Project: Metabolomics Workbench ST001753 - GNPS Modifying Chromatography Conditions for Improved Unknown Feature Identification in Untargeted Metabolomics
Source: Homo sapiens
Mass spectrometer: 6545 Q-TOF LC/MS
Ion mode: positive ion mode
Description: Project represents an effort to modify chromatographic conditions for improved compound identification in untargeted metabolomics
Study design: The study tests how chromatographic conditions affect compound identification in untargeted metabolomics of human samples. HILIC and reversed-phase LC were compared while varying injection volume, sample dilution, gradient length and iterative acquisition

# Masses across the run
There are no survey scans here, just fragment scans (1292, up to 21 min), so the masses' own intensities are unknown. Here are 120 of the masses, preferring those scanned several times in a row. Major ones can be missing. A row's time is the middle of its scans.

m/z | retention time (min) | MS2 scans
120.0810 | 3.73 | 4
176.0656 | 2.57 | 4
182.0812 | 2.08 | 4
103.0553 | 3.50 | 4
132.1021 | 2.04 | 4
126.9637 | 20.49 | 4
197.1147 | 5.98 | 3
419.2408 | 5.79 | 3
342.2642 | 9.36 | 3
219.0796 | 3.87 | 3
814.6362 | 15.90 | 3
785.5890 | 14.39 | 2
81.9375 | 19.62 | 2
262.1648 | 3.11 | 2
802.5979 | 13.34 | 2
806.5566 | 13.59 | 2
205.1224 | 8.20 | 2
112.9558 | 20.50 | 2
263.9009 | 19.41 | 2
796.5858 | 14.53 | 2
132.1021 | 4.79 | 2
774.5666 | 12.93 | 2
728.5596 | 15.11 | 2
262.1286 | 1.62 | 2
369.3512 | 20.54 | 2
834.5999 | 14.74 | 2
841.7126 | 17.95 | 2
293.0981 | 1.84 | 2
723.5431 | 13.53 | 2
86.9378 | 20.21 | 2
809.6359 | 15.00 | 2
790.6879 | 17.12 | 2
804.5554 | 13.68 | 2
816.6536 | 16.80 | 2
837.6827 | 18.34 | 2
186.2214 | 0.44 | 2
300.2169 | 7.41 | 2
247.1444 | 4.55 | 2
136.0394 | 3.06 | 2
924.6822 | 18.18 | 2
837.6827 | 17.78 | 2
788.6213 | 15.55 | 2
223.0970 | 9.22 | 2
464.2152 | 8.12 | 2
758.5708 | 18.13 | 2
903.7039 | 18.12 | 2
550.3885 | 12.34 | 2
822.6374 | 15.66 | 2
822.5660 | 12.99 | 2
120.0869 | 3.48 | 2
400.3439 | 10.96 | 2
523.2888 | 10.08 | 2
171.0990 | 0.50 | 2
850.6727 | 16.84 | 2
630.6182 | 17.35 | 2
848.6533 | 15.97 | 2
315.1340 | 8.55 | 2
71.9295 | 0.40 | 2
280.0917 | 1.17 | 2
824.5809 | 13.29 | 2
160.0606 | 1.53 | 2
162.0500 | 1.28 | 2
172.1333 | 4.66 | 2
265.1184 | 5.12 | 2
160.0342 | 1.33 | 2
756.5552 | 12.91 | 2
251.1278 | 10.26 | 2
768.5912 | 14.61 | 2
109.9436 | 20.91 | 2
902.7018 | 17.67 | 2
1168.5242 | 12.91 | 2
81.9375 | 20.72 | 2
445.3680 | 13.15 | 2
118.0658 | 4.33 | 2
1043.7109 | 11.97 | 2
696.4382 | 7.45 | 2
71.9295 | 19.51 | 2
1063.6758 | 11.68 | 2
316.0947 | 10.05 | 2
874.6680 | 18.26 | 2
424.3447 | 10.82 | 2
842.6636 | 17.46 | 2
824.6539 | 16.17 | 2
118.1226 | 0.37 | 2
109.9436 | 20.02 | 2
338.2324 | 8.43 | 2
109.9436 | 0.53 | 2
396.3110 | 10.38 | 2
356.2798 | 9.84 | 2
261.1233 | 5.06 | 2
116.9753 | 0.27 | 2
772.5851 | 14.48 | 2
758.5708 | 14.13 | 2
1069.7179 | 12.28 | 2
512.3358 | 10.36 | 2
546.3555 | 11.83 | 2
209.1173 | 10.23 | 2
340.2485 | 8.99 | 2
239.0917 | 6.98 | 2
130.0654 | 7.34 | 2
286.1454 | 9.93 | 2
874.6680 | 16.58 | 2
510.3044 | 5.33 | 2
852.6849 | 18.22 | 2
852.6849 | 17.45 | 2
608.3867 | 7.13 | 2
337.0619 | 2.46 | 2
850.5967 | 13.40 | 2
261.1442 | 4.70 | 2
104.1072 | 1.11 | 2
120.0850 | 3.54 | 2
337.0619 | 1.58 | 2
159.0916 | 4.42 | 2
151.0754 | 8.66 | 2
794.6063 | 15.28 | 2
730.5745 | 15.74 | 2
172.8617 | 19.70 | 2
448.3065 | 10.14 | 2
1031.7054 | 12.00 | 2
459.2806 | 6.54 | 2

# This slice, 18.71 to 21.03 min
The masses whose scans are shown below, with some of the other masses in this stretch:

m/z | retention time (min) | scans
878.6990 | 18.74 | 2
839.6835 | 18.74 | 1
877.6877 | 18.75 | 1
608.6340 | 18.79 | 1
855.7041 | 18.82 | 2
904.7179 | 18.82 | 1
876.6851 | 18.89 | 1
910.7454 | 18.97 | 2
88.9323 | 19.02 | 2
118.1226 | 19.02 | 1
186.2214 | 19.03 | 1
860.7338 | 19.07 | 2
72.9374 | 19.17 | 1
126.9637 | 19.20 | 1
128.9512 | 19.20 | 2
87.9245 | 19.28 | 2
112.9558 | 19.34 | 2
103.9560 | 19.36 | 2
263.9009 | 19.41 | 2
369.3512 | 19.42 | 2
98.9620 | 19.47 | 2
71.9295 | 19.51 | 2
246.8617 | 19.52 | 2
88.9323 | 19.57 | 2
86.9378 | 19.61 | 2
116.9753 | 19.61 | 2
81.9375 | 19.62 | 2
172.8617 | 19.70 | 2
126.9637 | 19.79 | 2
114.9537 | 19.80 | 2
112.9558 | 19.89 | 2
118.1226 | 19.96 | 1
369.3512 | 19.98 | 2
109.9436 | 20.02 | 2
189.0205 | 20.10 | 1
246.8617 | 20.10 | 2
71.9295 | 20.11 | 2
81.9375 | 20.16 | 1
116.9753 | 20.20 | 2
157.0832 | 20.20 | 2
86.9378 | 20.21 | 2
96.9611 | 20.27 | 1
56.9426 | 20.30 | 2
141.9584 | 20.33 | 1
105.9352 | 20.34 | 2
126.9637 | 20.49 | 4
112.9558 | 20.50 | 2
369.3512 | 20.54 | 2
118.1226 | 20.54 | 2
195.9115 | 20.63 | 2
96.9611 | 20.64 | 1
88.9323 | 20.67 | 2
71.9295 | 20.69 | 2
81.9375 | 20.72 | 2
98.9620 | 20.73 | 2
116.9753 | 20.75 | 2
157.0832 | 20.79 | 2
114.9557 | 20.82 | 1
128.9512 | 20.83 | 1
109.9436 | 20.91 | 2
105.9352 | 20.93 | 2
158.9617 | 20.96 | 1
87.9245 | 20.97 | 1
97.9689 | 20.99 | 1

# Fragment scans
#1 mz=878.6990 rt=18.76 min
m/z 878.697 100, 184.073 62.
[M+H]+ of PC O-44:5, C52H96NO7P (rule-based lipid annotation). Sum composition; the individual chains are not resolved.
Peaks: 184.073 = C5H15NO4P+; 878.697 = precursor

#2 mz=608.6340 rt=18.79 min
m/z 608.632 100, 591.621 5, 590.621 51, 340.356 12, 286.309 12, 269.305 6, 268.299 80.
Ion C40H82NO2+, likely [M+H]+ of C40H81NO2; structure open. Estimated probability 0.83.
Peaks: 268.299 = C18H38N+; 286.309 = C18H40NO+; 340.356 = C22H46NO+; 590.621 = C40H80NO+ (H2O lost); 608.632 = precursor

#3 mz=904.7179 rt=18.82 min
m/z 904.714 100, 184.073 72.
Ion C54H99NO7P+, likely [M+H]+ of C54H98NO7P; structure open. Estimated probability 0.85.
Peaks: 184.073 = C5H15NO4P+; 904.714 = precursor

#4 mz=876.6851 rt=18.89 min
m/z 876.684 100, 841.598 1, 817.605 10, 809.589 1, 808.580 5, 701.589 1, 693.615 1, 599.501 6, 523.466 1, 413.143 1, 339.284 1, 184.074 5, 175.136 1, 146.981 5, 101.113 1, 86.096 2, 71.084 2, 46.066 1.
By mass alone: 86.096 C5H12N+, 46.066 C2H8N+. No formula scored well. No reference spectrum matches.

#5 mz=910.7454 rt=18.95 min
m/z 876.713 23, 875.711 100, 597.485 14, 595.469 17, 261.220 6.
Best ion formula, uncertain: C57H100NO7+.
Peaks: 261.220 = C18H29O+; 595.469 = C39H63O4+; 597.485 = C39H65O4+; 875.711 = C57H95O6+ (H2O + NH3 lost)

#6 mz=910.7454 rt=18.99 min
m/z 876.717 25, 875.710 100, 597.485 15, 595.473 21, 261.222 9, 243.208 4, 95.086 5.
Best ion formula, uncertain: C57H100NO7+.
Peaks: 95.086 = C7H11+; 261.222 = C18H29O+; 595.473 = C39H63O4+; 597.485 = C39H65O4+; 875.710 = C57H95O6+ (H2O + NH3 lost); 876.717 = C57H96O6+•

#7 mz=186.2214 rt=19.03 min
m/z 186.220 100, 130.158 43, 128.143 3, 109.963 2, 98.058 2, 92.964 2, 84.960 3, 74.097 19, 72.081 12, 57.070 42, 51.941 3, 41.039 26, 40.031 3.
Ion formula C12H28N+; adduct and structure open. Estimated probability 1.00. Class: Organonitrogen compounds.
Peaks: 41.039 = C3H5+; 57.070 = C4H9+; 72.081 = C4H10N+; 74.097 = C4H12N+; 128.143 = C8H18N+ (C4H10 lost); 130.158 = C8H20N+ (C4H8 lost); 186.220 = precursor

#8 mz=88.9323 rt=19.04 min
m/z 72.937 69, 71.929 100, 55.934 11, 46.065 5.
Likely inorganic or metal-containing ion. Estimated probability 0.80.

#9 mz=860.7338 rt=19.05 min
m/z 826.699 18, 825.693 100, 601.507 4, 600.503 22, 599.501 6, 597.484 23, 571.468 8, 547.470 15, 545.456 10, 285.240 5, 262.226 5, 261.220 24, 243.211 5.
Best ion formula, uncertain: C53H98NO7+.
Peaks: 243.211 = C18H27+; 261.220 = C18H29O+; 545.456 = C35H61O4+; 547.470 = C35H63O4+; 571.468 = C37H63O4+; 599.501 = C39H67O4+; 825.693 = C53H93O6+ (H2O + NH3 lost); 826.699 = C53H94O6+•

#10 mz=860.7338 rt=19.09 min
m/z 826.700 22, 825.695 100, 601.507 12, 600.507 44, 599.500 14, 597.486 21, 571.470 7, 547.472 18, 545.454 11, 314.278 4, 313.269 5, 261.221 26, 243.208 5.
Best ion formula, uncertain: C53H98NO7+.
Peaks: 261.221 = C18H29O+; 545.454 = C35H61O4+; 547.472 = C35H63O4+; 571.470 = C37H63O4+; 599.500 = C39H67O4+; 600.507 = C39H68O4+•; 601.507 = C38H67NO4+•; 825.695 = C53H93O6+ (H2O + NH3 lost)

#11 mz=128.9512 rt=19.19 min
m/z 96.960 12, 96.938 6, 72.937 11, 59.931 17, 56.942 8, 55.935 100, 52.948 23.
Likely inorganic or metal-containing ion. Estimated probability 0.80.

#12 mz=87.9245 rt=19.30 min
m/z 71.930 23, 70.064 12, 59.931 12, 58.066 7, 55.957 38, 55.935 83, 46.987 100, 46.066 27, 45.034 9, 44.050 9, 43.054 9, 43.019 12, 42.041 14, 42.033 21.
Likely inorganic or metal-containing ion. Estimated probability 0.80.

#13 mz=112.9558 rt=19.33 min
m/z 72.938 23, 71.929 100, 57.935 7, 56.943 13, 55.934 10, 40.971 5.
Likely inorganic or metal-containing ion. Estimated probability 0.80.

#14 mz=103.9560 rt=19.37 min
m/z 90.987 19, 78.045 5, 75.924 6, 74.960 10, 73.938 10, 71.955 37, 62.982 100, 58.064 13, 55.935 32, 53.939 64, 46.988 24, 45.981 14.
Likely inorganic or metal-containing ion. Estimated probability 0.80.

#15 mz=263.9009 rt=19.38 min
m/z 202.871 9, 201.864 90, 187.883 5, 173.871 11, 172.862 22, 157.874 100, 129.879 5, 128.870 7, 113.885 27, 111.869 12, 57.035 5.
Likely inorganic or metal-containing ion. Estimated probability 0.80.

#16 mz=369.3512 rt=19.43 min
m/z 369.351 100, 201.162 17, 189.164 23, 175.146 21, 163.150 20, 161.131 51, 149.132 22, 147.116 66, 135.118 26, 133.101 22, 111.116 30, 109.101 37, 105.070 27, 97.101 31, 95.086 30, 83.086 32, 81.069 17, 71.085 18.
Tentatively 5-beta-cholestan-3-beta,6-beta-diol, CC(C)CCCC(C)C1CCC2C3CC(O)C4CC(O)CCC4(C)C3CCC12C or a related isomer (C27H48O2, [M+H-2H2O]+). Estimated probability 0.66. Class: Steroids and steroid derivatives.
Peaks: 71.085 = C5H11+; 81.069 = C6H9+; 83.086 = C6H11+; 95.086 = C7H11+; 97.101 = C7H13+; 105.070 = C8H9+; 109.101 = C8H13+; 111.116 = C8H15+; 133.101 = C10H13+; 147.116 = C11H15+; 149.132 = C11H17+; 189.164 = C14H21+; 369.351 = precursor

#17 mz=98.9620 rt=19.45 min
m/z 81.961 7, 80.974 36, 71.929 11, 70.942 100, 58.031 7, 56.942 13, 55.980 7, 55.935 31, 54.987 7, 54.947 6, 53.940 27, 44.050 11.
Likely inorganic or metal-containing ion. Estimated probability 0.80.

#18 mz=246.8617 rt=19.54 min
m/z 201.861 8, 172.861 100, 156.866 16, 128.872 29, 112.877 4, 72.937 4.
Likely inorganic or metal-containing ion. Estimated probability 0.80.

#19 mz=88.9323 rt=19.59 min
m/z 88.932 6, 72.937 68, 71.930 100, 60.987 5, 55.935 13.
Likely inorganic or metal-containing ion. Estimated probability 0.80.

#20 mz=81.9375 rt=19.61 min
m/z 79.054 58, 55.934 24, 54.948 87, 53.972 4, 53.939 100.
Likely inorganic or metal-containing ion. Estimated probability 0.65.

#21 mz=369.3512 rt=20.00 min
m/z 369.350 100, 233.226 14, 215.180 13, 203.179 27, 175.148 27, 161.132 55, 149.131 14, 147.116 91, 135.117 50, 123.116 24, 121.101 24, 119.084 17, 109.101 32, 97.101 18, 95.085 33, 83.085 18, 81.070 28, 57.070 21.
Ion formula C27H45+; adduct and structure open. Estimated probability 1.00. Class: Steroids and steroid derivatives.
Peaks: 57.070 = C4H9+; 81.070 = C6H9+; 83.085 = C6H11+; 95.085 = C7H11+; 97.101 = C7H13+; 109.101 = C8H13+; 119.084 = C9H11+; 121.101 = C9H13+; 123.116 = C9H15+; 135.117 = C10H15+; 147.116 = C11H15+; 161.132 = C12H17+; 175.148 = C13H19+; 203.179 = C15H23+; 215.180 = C16H23+; 233.226 = C17H29+; 369.350 = precursor

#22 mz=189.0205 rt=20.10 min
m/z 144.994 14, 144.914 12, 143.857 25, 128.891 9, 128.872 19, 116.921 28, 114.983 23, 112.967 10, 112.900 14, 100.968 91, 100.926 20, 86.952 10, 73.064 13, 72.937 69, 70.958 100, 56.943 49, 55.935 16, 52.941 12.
Likely inorganic or metal-containing ion. Estimated probability 0.65.

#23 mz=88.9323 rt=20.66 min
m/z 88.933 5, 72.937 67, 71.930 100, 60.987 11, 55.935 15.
Likely inorganic or metal-containing ion. Estimated probability 0.80.

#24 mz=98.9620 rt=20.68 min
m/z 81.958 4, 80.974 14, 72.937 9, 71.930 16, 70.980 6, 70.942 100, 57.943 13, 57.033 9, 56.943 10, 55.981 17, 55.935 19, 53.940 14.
Likely inorganic or metal-containing ion. Estimated probability 0.80.

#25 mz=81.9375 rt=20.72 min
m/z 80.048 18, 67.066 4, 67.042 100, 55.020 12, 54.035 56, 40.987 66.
Likely inorganic or metal-containing ion. This scan alone may not settle the call. Estimated probability 0.78.

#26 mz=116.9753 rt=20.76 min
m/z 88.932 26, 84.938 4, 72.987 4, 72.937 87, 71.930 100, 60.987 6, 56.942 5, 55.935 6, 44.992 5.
Likely inorganic or metal-containing ion. Estimated probability 0.80.

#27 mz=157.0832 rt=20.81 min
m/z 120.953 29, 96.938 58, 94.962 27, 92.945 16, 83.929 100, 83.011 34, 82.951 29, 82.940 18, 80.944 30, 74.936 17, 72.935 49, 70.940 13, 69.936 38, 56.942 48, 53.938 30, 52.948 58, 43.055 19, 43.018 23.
By mass alone: 43.055 C3H7+. No formula scored well. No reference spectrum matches.

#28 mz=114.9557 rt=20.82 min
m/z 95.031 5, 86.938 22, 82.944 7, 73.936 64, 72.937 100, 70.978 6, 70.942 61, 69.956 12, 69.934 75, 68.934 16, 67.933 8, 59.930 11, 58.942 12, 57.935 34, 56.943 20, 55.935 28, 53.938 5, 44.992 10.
Likely inorganic or metal-containing ion. Estimated probability 0.80.

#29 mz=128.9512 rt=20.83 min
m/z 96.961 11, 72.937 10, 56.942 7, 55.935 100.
Likely inorganic or metal-containing ion. Estimated probability 0.80.

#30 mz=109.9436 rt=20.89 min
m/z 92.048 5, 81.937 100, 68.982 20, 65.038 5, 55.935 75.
Likely inorganic or metal-containing ion. Estimated probability 0.80.

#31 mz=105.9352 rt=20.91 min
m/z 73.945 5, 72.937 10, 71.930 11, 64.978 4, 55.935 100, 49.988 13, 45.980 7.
Likely inorganic or metal-containing ion. Estimated probability 0.80.

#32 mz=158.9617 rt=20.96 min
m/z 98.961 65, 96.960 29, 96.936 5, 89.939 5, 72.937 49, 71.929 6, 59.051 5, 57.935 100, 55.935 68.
Likely salt cluster ion. Estimated probability 0.80.

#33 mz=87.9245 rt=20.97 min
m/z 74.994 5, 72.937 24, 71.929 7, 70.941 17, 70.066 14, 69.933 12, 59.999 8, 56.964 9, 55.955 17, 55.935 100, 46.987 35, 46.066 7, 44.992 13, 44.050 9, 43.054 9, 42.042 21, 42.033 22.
Likely inorganic or metal-containing ion. Estimated probability 0.80.

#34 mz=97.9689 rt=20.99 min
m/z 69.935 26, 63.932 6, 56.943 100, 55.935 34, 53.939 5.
Likely inorganic or metal-containing ion. Estimated probability 0.80.

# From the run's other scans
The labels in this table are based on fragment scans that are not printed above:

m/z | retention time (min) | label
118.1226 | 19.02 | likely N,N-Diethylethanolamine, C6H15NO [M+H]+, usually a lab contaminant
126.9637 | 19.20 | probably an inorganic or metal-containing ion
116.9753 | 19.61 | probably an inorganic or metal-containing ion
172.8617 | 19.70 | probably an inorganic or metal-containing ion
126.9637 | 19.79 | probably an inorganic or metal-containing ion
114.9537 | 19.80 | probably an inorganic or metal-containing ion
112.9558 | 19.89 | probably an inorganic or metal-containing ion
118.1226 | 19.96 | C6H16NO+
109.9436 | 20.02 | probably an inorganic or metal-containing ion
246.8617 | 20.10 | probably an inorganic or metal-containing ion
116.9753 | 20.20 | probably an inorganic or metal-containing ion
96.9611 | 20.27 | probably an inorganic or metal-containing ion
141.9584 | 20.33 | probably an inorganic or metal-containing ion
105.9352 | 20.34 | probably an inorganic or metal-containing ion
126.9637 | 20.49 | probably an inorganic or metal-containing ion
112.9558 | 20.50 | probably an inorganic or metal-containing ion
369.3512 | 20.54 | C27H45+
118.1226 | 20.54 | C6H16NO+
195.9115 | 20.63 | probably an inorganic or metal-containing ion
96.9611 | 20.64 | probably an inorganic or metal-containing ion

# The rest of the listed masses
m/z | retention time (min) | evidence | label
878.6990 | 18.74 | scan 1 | PC O-44:5, C52H96NO7P [M+H]+
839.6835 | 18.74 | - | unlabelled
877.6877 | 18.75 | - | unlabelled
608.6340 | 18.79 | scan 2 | probably C40H81NO2 [M+H]+
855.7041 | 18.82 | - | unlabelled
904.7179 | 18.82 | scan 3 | probably C54H98NO7P [M+H]+
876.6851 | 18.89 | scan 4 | unlabelled
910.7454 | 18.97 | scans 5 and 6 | tentatively C57H100NO7+
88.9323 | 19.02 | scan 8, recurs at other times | probably an inorganic or metal-containing ion (perhaps background, or a peak's tail)
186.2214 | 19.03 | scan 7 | C12H28N+
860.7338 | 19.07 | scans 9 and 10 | tentatively C53H98NO7+
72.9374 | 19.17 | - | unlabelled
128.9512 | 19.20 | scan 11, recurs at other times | probably an inorganic or metal-containing ion (perhaps background, or a peak's tail)
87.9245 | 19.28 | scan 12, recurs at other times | probably an inorganic or metal-containing ion (perhaps background, or a peak's tail)
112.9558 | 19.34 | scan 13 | probably an inorganic or metal-containing ion
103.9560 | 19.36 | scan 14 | probably an inorganic or metal-containing ion
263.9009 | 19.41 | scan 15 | probably an inorganic or metal-containing ion
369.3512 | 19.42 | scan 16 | tentatively 5-beta-cholestan-3-beta,6-beta-diol or an isomer, C27H48O2 [M+H-2H2O]+
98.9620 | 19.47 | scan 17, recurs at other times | probably an inorganic or metal-containing ion (perhaps background, or a peak's tail)
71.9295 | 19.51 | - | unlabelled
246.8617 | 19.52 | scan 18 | probably an inorganic or metal-containing ion
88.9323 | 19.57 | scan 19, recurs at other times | probably an inorganic or metal-containing ion (perhaps background, or a peak's tail)
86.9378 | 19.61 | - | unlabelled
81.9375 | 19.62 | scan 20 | probably an inorganic or metal-containing ion
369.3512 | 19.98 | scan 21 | C27H45+
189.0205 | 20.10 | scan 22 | probably an inorganic or metal-containing ion
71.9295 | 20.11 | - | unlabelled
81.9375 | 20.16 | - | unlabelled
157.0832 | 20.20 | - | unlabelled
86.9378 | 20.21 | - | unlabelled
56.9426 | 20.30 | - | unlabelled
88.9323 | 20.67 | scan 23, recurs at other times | probably an inorganic or metal-containing ion (perhaps background, or a peak's tail)
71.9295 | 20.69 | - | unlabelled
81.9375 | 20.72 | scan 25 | probably an inorganic or metal-containing ion
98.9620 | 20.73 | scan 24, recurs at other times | probably an inorganic or metal-containing ion (perhaps background, or a peak's tail)
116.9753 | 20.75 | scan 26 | probably an inorganic or metal-containing ion
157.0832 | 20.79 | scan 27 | unlabelled
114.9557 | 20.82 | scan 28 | probably an inorganic or metal-containing ion
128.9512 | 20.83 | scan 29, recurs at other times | probably an inorganic or metal-containing ion (perhaps background, or a peak's tail)
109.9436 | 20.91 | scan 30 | probably an inorganic or metal-containing ion
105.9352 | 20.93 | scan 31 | probably an inorganic or metal-containing ion
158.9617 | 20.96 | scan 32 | probably a salt cluster ion
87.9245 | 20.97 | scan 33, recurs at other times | probably an inorganic or metal-containing ion (perhaps background, or a peak's tail)
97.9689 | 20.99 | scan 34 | probably an inorganic or metal-containing ion